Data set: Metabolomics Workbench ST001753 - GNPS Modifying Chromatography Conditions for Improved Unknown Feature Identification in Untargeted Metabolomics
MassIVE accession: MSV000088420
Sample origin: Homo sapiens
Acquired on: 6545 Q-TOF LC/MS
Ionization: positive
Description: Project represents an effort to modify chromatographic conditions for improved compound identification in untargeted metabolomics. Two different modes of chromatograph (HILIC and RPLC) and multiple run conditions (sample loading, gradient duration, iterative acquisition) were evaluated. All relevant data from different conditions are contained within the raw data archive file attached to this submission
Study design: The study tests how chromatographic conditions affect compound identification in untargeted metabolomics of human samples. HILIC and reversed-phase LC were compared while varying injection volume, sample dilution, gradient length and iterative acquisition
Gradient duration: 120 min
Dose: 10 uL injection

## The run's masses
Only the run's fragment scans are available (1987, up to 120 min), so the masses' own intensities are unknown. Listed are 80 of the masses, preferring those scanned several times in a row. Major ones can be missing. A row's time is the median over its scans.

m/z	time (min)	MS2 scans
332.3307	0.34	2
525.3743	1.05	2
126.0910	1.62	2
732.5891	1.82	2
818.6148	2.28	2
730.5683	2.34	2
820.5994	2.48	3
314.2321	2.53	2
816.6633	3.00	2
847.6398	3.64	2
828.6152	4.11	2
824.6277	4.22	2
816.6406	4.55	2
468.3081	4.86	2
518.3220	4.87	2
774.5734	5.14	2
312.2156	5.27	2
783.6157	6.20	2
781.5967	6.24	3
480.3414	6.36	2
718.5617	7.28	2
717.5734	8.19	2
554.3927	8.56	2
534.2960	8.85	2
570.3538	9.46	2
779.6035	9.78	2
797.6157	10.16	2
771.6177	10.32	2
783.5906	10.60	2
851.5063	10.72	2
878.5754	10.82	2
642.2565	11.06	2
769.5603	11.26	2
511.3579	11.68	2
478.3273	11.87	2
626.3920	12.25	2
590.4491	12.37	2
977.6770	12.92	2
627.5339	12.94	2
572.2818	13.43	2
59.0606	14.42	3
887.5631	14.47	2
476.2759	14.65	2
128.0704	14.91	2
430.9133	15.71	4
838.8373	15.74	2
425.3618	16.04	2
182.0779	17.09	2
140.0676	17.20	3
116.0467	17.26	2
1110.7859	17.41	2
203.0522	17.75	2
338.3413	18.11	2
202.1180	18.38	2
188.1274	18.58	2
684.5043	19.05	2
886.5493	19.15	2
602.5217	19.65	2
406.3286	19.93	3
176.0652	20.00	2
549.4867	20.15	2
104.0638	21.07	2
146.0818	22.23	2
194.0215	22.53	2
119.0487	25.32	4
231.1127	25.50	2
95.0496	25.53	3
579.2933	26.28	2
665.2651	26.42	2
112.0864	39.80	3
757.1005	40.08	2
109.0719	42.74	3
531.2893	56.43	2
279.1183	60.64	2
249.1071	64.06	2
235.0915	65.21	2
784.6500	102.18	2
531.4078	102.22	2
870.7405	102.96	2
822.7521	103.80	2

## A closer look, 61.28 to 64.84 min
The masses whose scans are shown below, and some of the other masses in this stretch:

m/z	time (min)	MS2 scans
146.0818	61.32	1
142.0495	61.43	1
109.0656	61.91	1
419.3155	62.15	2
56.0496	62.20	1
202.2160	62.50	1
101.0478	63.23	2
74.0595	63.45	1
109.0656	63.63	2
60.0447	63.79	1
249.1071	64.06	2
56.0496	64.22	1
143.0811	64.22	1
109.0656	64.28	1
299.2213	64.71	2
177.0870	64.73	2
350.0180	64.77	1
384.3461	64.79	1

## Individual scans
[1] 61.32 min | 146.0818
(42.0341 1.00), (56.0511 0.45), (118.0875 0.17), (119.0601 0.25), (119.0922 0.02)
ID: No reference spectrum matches. No confident formula. Losses from the precursor: CO to 118.0875. Small ions: 119.0601 C7H7N2+, 42.0341 C2H4N+.

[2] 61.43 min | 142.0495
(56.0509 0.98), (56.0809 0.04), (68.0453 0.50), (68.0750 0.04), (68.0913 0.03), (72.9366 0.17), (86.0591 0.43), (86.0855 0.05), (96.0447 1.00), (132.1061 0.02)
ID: Composition C6H8NO3+; not identified further. This ion alone may not settle the call.

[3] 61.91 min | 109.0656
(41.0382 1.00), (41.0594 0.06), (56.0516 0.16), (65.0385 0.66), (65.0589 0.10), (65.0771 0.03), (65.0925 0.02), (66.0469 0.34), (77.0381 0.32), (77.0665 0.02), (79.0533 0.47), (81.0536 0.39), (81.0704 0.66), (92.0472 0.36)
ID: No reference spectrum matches. No confident formula. Losses from the precursor: CO to 81.0704. Small ions: 81.0704 C6H9+, 77.0381 C6H5+, 65.0385 C5H5+, 41.0382 C3H5+.

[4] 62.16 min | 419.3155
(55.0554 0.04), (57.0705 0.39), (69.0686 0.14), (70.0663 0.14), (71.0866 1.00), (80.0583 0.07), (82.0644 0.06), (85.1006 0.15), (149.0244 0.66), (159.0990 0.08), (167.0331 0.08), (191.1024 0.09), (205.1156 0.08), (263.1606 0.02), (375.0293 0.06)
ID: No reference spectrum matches. No confident formula. Small ions: 85.1006 C6H13+, 82.0644 C5H8N+, 71.0866 C5H11+, 57.0705 C4H9+.

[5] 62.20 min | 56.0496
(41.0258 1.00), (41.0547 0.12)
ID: Tentative composition C3H6N+. May be an in-source fragment.

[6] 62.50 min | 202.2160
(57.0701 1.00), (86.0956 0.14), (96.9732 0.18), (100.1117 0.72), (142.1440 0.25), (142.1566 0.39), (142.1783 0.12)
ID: Ion C12H28NO+, likely [M+H]+ of C12H27NO; structure open.
Annotated peaks: 57.0701 C4H9+; 86.0956 C5H12N+; 100.1117 C6H14N+

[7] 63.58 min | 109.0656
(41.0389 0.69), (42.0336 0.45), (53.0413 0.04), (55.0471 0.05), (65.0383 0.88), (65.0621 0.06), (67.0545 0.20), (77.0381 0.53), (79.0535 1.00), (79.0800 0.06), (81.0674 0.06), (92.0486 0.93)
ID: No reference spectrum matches. No confident formula. Losses from the precursor: C2H2O to 67.0545. Small ions: 79.0535 C6H7+, 77.0381 C6H5+, 67.0545 C5H7+, 65.0383 C5H5+, 41.0389 C3H5+.

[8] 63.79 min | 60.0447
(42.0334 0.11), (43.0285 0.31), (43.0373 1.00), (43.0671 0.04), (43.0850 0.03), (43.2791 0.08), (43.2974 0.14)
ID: Tentative composition C2H6NO+. Much of the strong signal is not assigned to this ion.

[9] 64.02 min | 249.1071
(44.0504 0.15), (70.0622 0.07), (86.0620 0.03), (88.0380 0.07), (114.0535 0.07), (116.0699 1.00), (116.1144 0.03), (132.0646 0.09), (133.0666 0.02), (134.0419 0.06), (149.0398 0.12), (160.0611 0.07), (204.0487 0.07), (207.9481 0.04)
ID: Tentatively 2-[2-[bis(carboxymethyl)amino]ethyl-methylamino]acetic acid, CN(CCN(CC(=O)O)CC(=O)O)CC(=O)O (C9H16N2O6, [M+H]+). Class: Carboxylic acids and derivatives. This scan alone may not settle the call.
Possible structures for C9H16N2O6 [M+H]+ (probability): 2-[2-[bis(carboxymethyl)amino]ethyl-methylamino]acetic acid, CN(CCN(CC(=O)O)CC(=O)O)CC(=O)O 61%; not listed 39%
Annotated peaks: 44.0504 C2H6N+; 116.0699 C5H10NO2+; 132.0646 C5H10NO3+; 160.0611 C6H10NO4+ (loss of C3H7NO2)

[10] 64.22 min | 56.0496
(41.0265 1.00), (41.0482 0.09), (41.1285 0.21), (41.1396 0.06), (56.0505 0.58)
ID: Tentative composition C3H6N+. May be an in-source fragment.

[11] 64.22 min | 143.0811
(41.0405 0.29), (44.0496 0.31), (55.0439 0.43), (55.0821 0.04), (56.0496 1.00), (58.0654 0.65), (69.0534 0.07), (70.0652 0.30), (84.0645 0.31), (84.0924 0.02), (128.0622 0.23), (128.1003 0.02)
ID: Tentative composition C6H11N2O2+. This ion alone may not settle the call.
Annotated peaks: 44.0496 C2H6N+ (loss of C4H5NO2); 56.0496 C3H6N+ (loss of C3H5NO2); 58.0654 C3H8N+ (loss of C3H3NO2); 70.0652 C4H8N+ (loss of C2H3NO2)

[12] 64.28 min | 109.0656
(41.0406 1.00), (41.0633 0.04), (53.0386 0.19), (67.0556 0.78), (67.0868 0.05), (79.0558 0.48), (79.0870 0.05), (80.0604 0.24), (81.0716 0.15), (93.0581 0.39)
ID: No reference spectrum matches. No confident formula. Losses from the precursor: CO to 81.0716, CH2O to 79.0558, C2H2O to 67.0556. Small ions: 53.0386 C4H5+.

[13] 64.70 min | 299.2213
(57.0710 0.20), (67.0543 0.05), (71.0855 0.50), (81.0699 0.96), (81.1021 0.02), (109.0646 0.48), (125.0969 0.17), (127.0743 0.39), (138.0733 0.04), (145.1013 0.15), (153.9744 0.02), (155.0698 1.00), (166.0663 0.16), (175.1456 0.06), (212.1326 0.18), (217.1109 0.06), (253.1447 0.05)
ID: Ion C17H31O4+, likely [M+H]+ of C17H30O4; structure open.
Possible structures for C17H30O4 [M+H]+ (probability): 2-(7-methyloctoxycarbonyl)cyclohexane-1-carboxylic acid, CC(C)CCCCCCOC(=O)C1CCCCC1C(=O)O (in silico) 7%; Mono-isononyl-cyclohexane-1,2-dicarboxylate, CCCCC(C)CCCOC(=O)C1CCCCC1C(=O)O 5%; not listed 88%
Annotated peaks: 67.0543 C5H7+; 71.0855 C5H11+; 81.0699 C6H9+; 109.0646 C7H9O+; 125.0969 C8H13O+; 127.0743 C7H11O2+; 145.1013 C11H13+; 155.0698 C8H11O3+

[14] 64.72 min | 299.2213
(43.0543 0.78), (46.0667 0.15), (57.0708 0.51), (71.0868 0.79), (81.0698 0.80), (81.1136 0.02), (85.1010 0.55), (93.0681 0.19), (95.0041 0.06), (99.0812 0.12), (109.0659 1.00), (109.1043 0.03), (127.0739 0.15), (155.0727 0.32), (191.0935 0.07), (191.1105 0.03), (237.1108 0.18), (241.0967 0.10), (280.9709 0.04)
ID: Tentative composition C17H31O4+. This ion alone may not settle the call.

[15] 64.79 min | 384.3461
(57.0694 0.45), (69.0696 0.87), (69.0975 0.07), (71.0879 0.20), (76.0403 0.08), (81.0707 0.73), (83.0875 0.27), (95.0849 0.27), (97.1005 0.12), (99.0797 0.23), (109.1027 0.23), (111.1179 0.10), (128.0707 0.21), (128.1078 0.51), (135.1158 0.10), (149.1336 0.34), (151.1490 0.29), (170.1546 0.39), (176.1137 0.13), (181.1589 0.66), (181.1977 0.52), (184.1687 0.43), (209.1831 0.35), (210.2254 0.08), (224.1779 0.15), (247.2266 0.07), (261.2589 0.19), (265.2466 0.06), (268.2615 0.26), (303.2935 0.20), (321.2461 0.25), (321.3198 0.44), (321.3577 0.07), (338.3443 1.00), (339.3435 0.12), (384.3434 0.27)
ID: Ion C23H46NO3+, likely [M+H]+ of C23H45NO3; structure open.
Annotated peaks: 57.0694 C4H9+; 69.0696 C5H9+; 76.0403 C2H6NO2+; 81.0707 C6H9+; 95.0849 C7H11+; 97.1005 C7H13+; 99.0797 C6H11O+; 111.1179 C8H15+; 128.0707 C6H10NO2+; 128.1078 C7H14NO+; 135.1158 C10H15+; 151.1490 C11H19+; 170.1546 C10H20NO+; 181.1589 C12H21O+; 184.1687 C11H22NO+; 247.2266 C14H31O3+; 303.2935 C21H37N+•; 384.3434 precursor

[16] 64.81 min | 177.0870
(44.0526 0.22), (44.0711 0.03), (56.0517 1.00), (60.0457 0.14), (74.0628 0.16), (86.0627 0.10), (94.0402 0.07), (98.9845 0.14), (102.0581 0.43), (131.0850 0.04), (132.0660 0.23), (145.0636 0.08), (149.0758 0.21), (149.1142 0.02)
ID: Tentative composition C6H13N2O4+. This scan alone may not settle the call. Much of the strong signal is not assigned to this ion.

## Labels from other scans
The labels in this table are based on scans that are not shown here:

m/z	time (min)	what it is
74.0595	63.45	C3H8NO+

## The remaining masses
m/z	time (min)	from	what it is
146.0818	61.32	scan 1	unassigned
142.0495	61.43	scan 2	probably C6H8NO3+
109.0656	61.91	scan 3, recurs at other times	unassigned (perhaps background, or a peak's tail)
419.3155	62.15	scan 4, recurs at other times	unassigned (perhaps background, or a peak's tail)
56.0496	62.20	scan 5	tentatively C3H6N+
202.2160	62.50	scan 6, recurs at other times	probably C12H27NO [M+H]+ (perhaps background, or a peak's tail)
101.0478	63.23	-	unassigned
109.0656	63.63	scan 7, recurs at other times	unassigned (perhaps background, or a peak's tail)
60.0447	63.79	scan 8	tentatively C2H6NO+ (the spectrum may be mixed)
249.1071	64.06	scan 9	tentatively 2-[2-[bis(carboxymethyl)amino]ethyl-methylamino]acetic acid, C9H16N2O6 [M+H]+, usually a lab contaminant
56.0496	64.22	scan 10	tentatively C3H6N+
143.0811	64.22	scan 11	tentatively C6H11N2O2+
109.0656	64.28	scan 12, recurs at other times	unassigned (perhaps background, or a peak's tail)
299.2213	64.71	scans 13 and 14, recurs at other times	probably C17H30O4 [M+H]+ (perhaps background, or a peak's tail)
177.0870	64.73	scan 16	tentatively C6H13N2O4+ (the spectrum may be mixed)
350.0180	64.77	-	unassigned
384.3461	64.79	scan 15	probably C23H45NO3 [M+H]+